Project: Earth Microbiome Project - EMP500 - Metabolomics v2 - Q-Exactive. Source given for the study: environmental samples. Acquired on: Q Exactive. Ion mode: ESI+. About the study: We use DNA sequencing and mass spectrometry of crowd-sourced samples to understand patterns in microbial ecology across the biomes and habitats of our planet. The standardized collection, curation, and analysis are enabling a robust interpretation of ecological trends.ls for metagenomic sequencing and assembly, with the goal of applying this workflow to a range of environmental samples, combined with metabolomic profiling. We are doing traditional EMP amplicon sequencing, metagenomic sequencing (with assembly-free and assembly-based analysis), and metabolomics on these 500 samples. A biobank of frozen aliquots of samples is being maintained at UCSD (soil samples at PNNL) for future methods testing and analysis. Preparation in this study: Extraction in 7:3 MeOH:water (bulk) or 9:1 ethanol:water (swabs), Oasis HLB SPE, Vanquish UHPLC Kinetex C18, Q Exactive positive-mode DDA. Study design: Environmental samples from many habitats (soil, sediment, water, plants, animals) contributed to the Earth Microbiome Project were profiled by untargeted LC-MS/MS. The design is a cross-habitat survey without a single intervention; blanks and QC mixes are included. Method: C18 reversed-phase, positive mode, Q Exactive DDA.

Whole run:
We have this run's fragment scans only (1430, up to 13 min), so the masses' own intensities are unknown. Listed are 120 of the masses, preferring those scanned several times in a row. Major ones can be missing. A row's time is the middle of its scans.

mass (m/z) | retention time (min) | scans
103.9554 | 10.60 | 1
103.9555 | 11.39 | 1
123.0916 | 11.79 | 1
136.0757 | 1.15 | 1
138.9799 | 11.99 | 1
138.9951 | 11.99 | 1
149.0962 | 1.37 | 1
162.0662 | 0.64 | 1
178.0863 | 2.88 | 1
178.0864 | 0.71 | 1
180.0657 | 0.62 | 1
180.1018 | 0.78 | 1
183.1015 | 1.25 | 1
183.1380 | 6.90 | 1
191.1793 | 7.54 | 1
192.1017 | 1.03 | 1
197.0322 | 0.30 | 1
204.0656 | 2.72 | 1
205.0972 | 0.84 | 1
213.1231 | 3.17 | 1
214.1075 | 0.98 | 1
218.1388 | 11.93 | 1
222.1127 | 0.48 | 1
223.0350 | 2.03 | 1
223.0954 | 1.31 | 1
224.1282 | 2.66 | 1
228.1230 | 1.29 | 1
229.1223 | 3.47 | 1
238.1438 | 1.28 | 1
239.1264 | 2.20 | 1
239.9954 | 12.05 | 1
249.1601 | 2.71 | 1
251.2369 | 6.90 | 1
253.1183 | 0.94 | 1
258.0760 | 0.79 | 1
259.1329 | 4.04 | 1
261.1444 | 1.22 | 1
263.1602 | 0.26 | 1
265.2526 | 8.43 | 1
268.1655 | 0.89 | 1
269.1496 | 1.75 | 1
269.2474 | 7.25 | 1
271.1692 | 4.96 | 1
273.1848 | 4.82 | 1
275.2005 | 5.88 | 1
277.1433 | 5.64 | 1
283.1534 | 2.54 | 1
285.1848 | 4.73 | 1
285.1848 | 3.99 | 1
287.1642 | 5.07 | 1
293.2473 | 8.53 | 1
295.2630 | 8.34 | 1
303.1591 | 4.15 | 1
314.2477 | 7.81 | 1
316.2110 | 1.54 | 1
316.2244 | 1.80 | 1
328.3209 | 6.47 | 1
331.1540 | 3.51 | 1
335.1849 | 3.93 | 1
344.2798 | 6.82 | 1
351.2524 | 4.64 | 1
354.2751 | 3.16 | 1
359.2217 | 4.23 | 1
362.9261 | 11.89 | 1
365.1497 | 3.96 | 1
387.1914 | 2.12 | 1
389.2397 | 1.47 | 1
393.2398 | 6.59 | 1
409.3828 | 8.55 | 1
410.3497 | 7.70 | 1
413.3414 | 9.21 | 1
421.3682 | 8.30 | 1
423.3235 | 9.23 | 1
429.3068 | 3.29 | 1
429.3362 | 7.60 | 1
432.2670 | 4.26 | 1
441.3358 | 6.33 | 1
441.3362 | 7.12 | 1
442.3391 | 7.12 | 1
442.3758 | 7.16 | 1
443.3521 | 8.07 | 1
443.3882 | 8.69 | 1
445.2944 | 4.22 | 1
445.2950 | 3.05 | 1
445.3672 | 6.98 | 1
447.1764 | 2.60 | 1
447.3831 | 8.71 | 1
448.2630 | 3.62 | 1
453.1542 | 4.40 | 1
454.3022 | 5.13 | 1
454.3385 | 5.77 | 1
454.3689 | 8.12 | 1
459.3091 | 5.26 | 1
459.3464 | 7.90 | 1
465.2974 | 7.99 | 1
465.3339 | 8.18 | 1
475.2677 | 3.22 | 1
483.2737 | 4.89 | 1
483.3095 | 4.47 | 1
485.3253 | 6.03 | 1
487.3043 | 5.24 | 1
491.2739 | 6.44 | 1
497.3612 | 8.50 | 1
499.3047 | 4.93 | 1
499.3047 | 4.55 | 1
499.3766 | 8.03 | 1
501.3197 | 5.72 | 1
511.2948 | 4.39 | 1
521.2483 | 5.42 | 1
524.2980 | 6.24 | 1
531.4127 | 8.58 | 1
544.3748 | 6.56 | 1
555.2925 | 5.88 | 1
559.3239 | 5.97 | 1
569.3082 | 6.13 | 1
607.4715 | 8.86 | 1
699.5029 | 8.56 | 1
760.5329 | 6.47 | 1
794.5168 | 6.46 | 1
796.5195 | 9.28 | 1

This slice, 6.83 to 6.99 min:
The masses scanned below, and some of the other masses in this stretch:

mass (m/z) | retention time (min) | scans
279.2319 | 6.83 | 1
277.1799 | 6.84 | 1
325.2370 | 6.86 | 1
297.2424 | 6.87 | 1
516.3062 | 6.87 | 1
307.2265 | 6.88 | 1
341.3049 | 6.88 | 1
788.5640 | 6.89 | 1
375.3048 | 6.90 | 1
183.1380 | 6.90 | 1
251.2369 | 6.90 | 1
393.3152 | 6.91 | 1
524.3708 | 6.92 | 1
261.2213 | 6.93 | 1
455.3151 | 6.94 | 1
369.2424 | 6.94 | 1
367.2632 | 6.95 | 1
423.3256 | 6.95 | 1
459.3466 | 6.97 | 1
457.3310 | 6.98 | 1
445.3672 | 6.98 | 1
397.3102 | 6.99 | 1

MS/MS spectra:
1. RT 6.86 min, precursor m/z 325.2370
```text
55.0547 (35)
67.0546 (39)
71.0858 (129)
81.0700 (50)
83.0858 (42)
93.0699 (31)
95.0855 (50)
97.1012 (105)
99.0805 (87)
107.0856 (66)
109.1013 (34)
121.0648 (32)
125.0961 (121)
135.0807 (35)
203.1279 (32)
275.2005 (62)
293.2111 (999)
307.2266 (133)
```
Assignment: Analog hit: FA 18:3;O2 | [M+H]+ | delta +14.0157 | +CH2. That gives C19H32O4 ([M+H]+). The scaffold is a hypothesis.
Fragment ions: 81.0700: C6H9+; 83.0858: C6H11+; 93.0699: C7H9+; 95.0855: C7H11+; 97.1012: C7H13+; 99.0805: C6H11O+; 107.0856: C8H11+; 109.1013: C8H13+; 125.0961: C8H13O+; 203.1279: C10H19O4+; 275.2005: C18H27O2+; 293.2111: C18H29O3+ (CH4O lost); 307.2266: C19H31O3+ (H2O lost)

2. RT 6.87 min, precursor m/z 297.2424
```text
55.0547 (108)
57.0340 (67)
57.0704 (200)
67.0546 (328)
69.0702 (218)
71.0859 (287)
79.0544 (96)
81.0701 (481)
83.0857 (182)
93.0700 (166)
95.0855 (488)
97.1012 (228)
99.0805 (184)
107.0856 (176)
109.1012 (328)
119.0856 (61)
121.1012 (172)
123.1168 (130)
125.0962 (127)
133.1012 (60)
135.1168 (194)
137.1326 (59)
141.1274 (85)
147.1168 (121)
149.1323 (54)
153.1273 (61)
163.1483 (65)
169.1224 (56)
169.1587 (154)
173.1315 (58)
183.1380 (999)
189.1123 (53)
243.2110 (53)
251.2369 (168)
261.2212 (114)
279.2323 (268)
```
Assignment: The ion is C18H33O3+.
Fragment ions: 55.0547: C4H7+; 57.0340: C3H5O+; 57.0704: C4H9+; 67.0546: C5H7+; 69.0702: C5H9+; 71.0859: C5H11+; 79.0544: C6H7+; 81.0701: C6H9+; 83.0857: C6H11+; 93.0700: C7H9+; 95.0855: C7H11+; 97.1012: C7H13+; 99.0805: C6H11O+; 107.0856: C8H11+; 109.1012: C8H13+; 119.0856: C9H11+; 125.0962: C8H13O+; 137.1326: C10H17+; 141.1274: C9H17O+; 149.1323: C11H17+; 153.1273: C10H17O+; 163.1483: C12H19+; 169.1224: C10H17O2+; 169.1587: C11H21O+; 183.1380: C11H19O2+; 243.2110: C18H27+ (3 H2O lost); 251.2369: C17H31O+ (CH2O2 lost); 261.2212: C18H29O+ (2 H2O lost); 279.2323: C18H31O2+ (H2O lost)

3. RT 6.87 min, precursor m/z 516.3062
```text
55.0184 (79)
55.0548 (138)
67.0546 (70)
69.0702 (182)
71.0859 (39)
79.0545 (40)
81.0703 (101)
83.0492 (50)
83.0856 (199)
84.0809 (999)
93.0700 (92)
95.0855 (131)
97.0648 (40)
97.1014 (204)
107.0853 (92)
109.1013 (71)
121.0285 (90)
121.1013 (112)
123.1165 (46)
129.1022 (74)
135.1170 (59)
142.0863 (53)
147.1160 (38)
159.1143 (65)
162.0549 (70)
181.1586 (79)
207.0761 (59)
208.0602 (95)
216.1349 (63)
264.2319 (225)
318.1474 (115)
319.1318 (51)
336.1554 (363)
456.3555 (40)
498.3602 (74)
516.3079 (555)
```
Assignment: Best ion formula, uncertain: C28H42N3O6+.
Fragment ions: 55.0184: C3H3O+; 55.0548: C4H7+; 67.0546: C5H7+; 69.0702: C5H9+; 79.0545: C6H7+; 81.0703: C6H9+; 83.0492: C5H7O+; 83.0856: C6H11+; 84.0809: C5H10N+; 93.0700: C7H9+; 95.0855: C7H11+; 97.1014: C7H13+; 107.0853: C8H11+; 109.1013: C8H13+; 121.0285: C7H5O2+; 129.1022: C6H13N2O+; 142.0863: C7H12NO2+; 162.0549: C9H8NO2+; 181.1586: C12H21O+; 207.0761: C10H11N2O3+; 208.0602: C10H10NO4+; 216.1349: C9H18N3O3+; 264.2319: C17H30NO+; 336.1554: C16H22N3O5+; 516.3079: C28H42N3O6+ (precursor)

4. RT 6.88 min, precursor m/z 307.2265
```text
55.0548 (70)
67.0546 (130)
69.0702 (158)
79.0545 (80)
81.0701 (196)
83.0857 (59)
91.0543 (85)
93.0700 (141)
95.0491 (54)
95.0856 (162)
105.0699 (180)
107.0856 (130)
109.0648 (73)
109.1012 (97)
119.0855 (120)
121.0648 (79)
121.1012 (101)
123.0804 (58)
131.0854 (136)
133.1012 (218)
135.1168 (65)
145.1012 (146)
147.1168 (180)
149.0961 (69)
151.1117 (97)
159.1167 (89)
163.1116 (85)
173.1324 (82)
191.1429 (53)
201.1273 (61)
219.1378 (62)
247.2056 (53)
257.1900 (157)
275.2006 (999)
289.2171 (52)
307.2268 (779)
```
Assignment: Appears at about the same time as scan 1, and together they fit one molecule, C19H32O4, as [M+H]+ there and [M+H-H2O]+ here. That would make the ion C19H31O3+.
Fragment ions: 55.0548: C4H7+; 67.0546: C5H7+; 69.0702: C5H9+; 79.0545: C6H7+; 81.0701: C6H9+; 83.0857: C6H11+; 91.0543: C7H7+; 93.0700: C7H9+; 95.0491: C6H7O+; 95.0856: C7H11+; 105.0699: C8H9+; 107.0856: C8H11+; 109.0648: C7H9O+; 109.1012: C8H13+; 119.0855: C9H11+; 121.0648: C8H9O+; 123.0804: C8H11O+; 131.0854: C10H11+; 149.0961: C10H13O+; 151.1117: C10H15O+; 163.1116: C11H15O+; 247.2056: C17H27O+ (C2H4O2 lost); 257.1900: C18H25O+; 275.2006: C18H27O2+ (CH4O lost); 289.2171: C19H29O2+ (H2O lost); 307.2268: C19H31O3+ (precursor)

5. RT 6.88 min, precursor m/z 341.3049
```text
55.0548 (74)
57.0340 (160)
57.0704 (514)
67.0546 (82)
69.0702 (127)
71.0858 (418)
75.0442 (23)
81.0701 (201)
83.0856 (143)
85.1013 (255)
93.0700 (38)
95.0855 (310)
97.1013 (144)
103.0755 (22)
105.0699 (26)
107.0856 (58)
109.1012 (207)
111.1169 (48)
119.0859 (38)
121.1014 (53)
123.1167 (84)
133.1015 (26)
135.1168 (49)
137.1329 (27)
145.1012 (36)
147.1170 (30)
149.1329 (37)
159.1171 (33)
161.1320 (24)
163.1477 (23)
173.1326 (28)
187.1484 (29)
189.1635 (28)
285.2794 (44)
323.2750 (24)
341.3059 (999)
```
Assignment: The ion is C21H41O3+. Likely class: Glycerolipids.
Fragment ions: 55.0548: C4H7+; 57.0340: C3H5O+; 57.0704: C4H9+; 67.0546: C5H7+; 69.0702: C5H9+; 71.0858: C5H11+; 75.0442: C3H7O2+; 81.0701: C6H9+; 83.0856: C6H11+; 85.1013: C6H13+; 93.0700: C7H9+; 95.0855: C7H11+; 97.1013: C7H13+; 103.0755: C5H11O2+; 105.0699: C8H9+; 107.0856: C8H11+; 109.1012: C8H13+; 111.1169: C8H15+; 119.0859: C9H11+; 137.1329: C10H17+; 149.1329: C11H17+; 163.1477: C12H19+; 187.1484: C14H19+; 285.2794: C18H37O2+ (C3H4O lost); 341.3059: C21H41O3+ (precursor)

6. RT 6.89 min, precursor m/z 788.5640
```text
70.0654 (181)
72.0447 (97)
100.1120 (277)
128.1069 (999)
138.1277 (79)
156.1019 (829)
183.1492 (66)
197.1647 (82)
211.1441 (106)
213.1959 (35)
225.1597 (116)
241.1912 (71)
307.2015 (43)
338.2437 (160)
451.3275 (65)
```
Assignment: Fragments with one fitting formula: 156.1019 C8H14NO2+, 138.1277 C9H16N+, 128.1069 C7H14NO+, 100.1120 C6H14N+, 72.0447 C3H6NO+, 70.0654 C4H8N+. Possible markers: 70.0654 (proline immonium). Formula: undetermined. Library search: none.

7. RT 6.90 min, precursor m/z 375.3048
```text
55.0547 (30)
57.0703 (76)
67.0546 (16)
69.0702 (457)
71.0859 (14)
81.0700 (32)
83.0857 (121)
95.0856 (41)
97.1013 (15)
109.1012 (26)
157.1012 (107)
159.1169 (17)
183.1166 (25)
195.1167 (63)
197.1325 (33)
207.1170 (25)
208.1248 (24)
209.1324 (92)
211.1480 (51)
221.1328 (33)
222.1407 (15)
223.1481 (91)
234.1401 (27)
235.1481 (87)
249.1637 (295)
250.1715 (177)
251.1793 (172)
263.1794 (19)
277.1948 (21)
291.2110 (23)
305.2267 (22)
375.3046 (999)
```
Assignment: The ion is C28H39+.
Fragment ions: 55.0547: C4H7+; 57.0703: C4H9+; 69.0702: C5H9+; 81.0700: C6H9+; 83.0857: C6H11+; 95.0856: C7H11+; 109.1012: C8H13+; 157.1012: C12H13+; 183.1166: C14H15+; 195.1167: C15H15+; 197.1325: C15H17+; 207.1170: C16H15+; 209.1324: C16H17+; 211.1480: C16H19+; 221.1328: C17H17+; 223.1481: C17H19+; 235.1481: C18H19+; 249.1637: C19H21+; 250.1715: C19H22+•; 251.1793: C19H23+; 263.1794: C20H23+; 277.1948: C21H25+ (C7H14 lost); 291.2110: C22H27+ (C6H12 lost); 305.2267: C23H29+ (C5H10 lost); 375.3046: C28H39+ (precursor)

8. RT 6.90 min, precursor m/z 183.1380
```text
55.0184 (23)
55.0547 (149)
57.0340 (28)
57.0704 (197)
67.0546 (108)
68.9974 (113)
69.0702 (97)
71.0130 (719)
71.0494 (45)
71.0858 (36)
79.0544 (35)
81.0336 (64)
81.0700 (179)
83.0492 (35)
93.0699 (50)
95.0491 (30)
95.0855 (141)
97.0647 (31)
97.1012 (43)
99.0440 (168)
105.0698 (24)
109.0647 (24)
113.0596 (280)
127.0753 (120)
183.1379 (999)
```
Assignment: The ion is C11H19O2+.
Fragment ions: 55.0547: C4H7+; 57.0704: C4H9+; 67.0546: C5H7+; 68.9974: C3HO2+; 69.0702: C5H9+; 71.0130: C3H3O2+; 71.0494: C4H7O+; 71.0858: C5H11+; 79.0544: C6H7+; 81.0336: C5H5O+; 81.0700: C6H9+; 83.0492: C5H7O+; 93.0699: C7H9+ (C4H10O2 lost); 95.0491: C6H7O+ (C5H12O lost); 95.0855: C7H11+ (C4H8O2 lost); 97.0647: C6H9O+ (C5H10O lost); 97.1012: C7H13+ (C4H6O2 lost); 99.0440: C5H7O2+ (C6H12 lost); 113.0596: C6H9O2+ (C5H10 lost); 127.0753: C7H11O2+ (C4H8 lost); 183.1379: C11H19O2+ (precursor)

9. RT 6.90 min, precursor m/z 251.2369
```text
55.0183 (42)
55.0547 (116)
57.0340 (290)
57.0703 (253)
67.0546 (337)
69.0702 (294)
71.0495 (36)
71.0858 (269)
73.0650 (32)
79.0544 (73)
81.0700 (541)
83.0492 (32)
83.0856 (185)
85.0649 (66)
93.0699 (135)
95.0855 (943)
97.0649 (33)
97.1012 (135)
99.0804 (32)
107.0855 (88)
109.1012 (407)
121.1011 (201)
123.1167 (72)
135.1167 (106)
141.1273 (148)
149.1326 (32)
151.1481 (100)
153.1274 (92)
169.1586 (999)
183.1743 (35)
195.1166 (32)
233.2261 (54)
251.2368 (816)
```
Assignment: The ion is C17H31O+. Likely class: Organooxygen compounds.
Fragment ions: 55.0183: C3H3O+; 55.0547: C4H7+; 57.0340: C3H5O+; 57.0703: C4H9+; 67.0546: C5H7+; 69.0702: C5H9+; 71.0858: C5H11+; 79.0544: C6H7+; 81.0700: C6H9+; 83.0856: C6H11+; 85.0649: C5H9O+; 93.0699: C7H9+; 95.0855: C7H11+; 97.1012: C7H13+; 107.0855: C8H11+; 109.1012: C8H13+; 141.1273: C9H17O+; 151.1481: C11H19+; 153.1274: C10H17O+ (C7H14 lost); 169.1586: C11H21O+ (C6H10 lost); 233.2261: C17H29+ (H2O lost); 251.2368: C17H31O+ (precursor)

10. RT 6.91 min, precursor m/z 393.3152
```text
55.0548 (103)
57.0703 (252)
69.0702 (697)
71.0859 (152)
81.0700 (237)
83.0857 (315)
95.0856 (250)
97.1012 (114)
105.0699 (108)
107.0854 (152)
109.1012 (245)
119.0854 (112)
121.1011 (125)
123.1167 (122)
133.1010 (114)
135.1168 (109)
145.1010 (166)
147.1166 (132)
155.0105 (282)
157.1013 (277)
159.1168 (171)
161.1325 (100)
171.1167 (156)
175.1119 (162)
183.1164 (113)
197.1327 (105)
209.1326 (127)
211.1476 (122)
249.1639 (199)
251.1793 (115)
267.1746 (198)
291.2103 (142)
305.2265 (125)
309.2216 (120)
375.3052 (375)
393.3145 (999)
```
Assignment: The ion is C28H41O+.
Fragment ions: 55.0548: C4H7+; 57.0703: C4H9+; 69.0702: C5H9+; 71.0859: C5H11+; 81.0700: C6H9+; 83.0857: C6H11+; 95.0856: C7H11+; 97.1012: C7H13+; 105.0699: C8H9+; 107.0854: C8H11+; 109.1012: C8H13+; 119.0854: C9H11+; 157.1013: C12H13+; 171.1167: C13H15+; 175.1119: C12H15O+; 183.1164: C14H15+; 197.1327: C15H17+; 209.1326: C16H17+; 211.1476: C16H19+; 249.1639: C19H21+; 251.1793: C19H23+; 267.1746: C19H23O+; 291.2103: C22H27+; 305.2265: C23H29+ (C5H12O lost); 309.2216: C22H29O+ (C6H12 lost); 375.3052: C28H39+ (H2O lost); 393.3145: C28H41O+ (precursor)

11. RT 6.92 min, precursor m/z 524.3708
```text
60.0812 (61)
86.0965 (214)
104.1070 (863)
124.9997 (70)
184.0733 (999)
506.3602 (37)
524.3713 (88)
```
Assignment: Fragments are those of a lysophosphatidylcholine. Mass fits LPC 18:0, C26H54NO7P, as [M+H]+.
Fragment ions: 60.0812: C3H10N+; 86.0965: C5H12N+; 104.1070: C5H14NO+; 124.9997: C2H6O4P+; 184.0733: C5H15NO4P+; 524.3713: C26H55NO7P+ (precursor)

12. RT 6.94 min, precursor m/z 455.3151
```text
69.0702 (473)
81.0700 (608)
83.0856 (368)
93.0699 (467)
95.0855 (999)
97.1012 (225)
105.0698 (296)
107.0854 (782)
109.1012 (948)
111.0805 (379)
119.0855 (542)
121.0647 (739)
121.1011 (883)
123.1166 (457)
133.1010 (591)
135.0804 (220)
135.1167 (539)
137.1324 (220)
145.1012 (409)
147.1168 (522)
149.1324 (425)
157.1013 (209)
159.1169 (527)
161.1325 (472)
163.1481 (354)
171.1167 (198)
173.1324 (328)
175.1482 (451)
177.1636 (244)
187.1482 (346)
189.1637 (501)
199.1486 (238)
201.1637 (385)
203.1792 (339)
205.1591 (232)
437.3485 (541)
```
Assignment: The ion is C29H43O4+.
Fragment ions: 69.0702: C5H9+; 81.0700: C6H9+; 83.0856: C6H11+; 93.0699: C7H9+; 95.0855: C7H11+; 97.1012: C7H13+; 105.0698: C8H9+; 107.0854: C8H11+; 109.1012: C8H13+; 111.0805: C7H11O+; 119.0855: C9H11+; 121.0647: C8H9O+; 135.0804: C9H11O+; 137.1324: C10H17+; 149.1324: C11H17+; 157.1013: C12H13+; 163.1481: C12H19+; 171.1167: C13H15+; 175.1482: C13H19+; 177.1636: C13H21+; 187.1482: C14H19+; 189.1637: C14H21+; 199.1486: C15H19+; 201.1637: C15H21+; 203.1792: C15H23+; 205.1591: C14H21O+

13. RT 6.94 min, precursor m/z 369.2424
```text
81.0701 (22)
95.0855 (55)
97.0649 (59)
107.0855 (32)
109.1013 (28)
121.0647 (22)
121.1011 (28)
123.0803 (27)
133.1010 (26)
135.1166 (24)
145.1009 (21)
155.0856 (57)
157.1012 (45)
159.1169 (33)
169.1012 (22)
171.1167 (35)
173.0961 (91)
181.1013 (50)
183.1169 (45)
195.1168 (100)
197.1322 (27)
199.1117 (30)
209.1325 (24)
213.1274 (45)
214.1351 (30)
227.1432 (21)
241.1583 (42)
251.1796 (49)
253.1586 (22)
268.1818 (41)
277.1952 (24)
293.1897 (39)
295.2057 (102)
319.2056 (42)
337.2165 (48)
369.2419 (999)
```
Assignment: The ion is C24H33O3+.
Fragment ions: 81.0701: C6H9+; 95.0855: C7H11+; 97.0649: C6H9O+; 107.0855: C8H11+; 109.1013: C8H13+; 121.0647: C8H9O+; 123.0803: C8H11O+; 155.0856: C12H11+; 157.1012: C12H13+; 169.1012: C13H13+; 171.1167: C13H15+; 173.0961: C12H13O+; 181.1013: C14H13+; 183.1169: C14H15+; 195.1168: C15H15+; 197.1322: C15H17+; 199.1117: C14H15O+; 209.1325: C16H17+; 213.1274: C15H17O+; 214.1351: C15H18O+•; 227.1432: C16H19O+; 241.1583: C17H21O+; 251.1796: C19H23+; 253.1586: C18H21O+; 268.1818: C19H24O+•; 277.1952: C21H25+ (C3H8O3 lost); 293.1897: C21H25O+ (C3H8O2 lost); 295.2057: C21H27O+ (C3H6O2 lost); 319.2056: C23H27O+; 337.2165: C23H29O2+ (CH4O lost); 369.2419: C24H33O3+ (precursor)

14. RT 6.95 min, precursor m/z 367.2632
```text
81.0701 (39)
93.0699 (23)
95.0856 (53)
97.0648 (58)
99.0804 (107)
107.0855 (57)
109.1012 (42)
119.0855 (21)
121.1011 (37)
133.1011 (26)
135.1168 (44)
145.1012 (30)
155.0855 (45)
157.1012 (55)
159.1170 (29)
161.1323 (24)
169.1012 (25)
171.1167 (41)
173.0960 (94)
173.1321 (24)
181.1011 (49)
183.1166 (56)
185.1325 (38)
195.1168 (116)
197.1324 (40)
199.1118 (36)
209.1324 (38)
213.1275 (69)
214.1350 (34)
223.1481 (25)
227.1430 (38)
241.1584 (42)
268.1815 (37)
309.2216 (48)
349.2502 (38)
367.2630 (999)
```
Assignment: The ion is C25H35O2+.
Candidates for C25H36O3 [M+H-H2O]+, with the chance of each: CC(=O)CCC(C)C1CCC2C3C4OC4C4=CC(=O)CCC4(C)C3CCC12C, p=0.23; CC(=O)C=CC(C)C1CCC2C3C(=O)C=C4CC(O)CCC4(C)C3CCC12C, p=0.05; something else, p=0.72
Fragment ions: 81.0701: C6H9+; 93.0699: C7H9+; 95.0856: C7H11+; 97.0648: C6H9O+; 99.0804: C6H11O+; 107.0855: C8H11+; 109.1012: C8H13+; 119.0855: C9H11+; 155.0855: C12H11+; 157.1012: C12H13+; 169.1012: C13H13+; 171.1167: C13H15+; 173.0960: C12H13O+; 181.1011: C14H13+; 183.1166: C14H15+; 185.1325: C14H17+; 195.1168: C15H15+; 197.1324: C15H17+; 199.1118: C14H15O+; 209.1324: C16H17+; 213.1275: C15H17O+; 214.1350: C15H18O+•; 223.1481: C17H19+; 227.1430: C16H19O+; 241.1584: C17H21O+; 268.1815: C19H24O+•; 309.2216: C22H29O+ (C3H6O lost); 367.2630: C25H35O2+ (precursor)

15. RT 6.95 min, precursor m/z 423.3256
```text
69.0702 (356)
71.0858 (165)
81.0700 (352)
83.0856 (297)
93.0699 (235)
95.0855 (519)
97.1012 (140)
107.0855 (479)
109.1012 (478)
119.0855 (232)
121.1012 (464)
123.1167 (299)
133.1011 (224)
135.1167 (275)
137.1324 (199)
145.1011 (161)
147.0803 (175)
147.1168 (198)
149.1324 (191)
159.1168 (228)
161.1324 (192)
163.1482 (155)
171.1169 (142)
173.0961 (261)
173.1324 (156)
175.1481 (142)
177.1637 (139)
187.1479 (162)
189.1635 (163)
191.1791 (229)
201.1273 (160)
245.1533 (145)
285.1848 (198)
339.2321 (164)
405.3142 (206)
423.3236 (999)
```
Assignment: The ion is C29H43O2+. Likely class: Prenol lipids.
Fragment ions: 69.0702: C5H9+; 71.0858: C5H11+; 81.0700: C6H9+; 83.0856: C6H11+; 93.0699: C7H9+; 95.0855: C7H11+; 97.1012: C7H13+; 107.0855: C8H11+; 109.1012: C8H13+; 119.0855: C9H11+; 137.1324: C10H17+; 147.0803: C10H11O+; 149.1324: C11H17+; 163.1482: C12H19+; 171.1169: C13H15+; 173.0961: C12H13O+; 175.1481: C13H19+; 177.1637: C13H21+; 187.1479: C14H19+; 189.1635: C14H21+; 191.1791: C14H23+; 201.1273: C14H17O+; 245.1533: C16H21O2+; 285.1848: C19H25O2+; 339.2321: C23H31O2+ (C6H12 lost); 405.3142: C29H41O+ (H2O lost); 423.3236: C29H43O2+ (precursor)

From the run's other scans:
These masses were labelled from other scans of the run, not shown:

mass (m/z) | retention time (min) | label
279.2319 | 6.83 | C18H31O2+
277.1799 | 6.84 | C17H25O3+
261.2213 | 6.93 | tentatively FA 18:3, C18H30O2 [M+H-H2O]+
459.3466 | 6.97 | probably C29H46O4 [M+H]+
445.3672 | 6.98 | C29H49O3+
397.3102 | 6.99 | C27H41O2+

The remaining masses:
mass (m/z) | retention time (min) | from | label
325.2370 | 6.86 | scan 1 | probably C19H32O4 [M+H]+
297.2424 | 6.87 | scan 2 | C18H33O3+
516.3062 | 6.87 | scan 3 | tentatively C28H42N3O6+
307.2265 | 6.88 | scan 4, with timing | probably [M+H-H2O]+ of the molecule that gives 325.2370 (C19H32O4)
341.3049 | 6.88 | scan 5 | C21H41O3+
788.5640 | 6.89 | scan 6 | not assigned
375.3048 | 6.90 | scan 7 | C28H39+
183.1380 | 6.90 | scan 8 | C11H19O2+
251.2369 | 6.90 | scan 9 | C17H31O+
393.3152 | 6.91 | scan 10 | C28H41O+
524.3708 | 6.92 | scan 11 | LPC 18:0, C26H54NO7P [M+H]+
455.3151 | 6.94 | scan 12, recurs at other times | C29H43O4+ (perhaps background, or a peak's tail)
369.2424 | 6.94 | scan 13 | C24H33O3+
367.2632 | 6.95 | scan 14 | C25H35O2+
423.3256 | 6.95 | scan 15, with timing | probably [M+H-2H2O]+ of the molecule that gives 459.3466 (C29H46O4)
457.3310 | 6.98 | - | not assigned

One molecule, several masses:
- At 6.86 min, 2 masses probably come from one molecule, C19H32O4: 325.2370 [M+H]+ and 307.2265 [M+H-H2O]+.
- At 6.97 min, 2 masses probably come from one molecule, C29H46O4: 459.3466 [M+H]+ and 423.3256 [M+H-2H2O]+.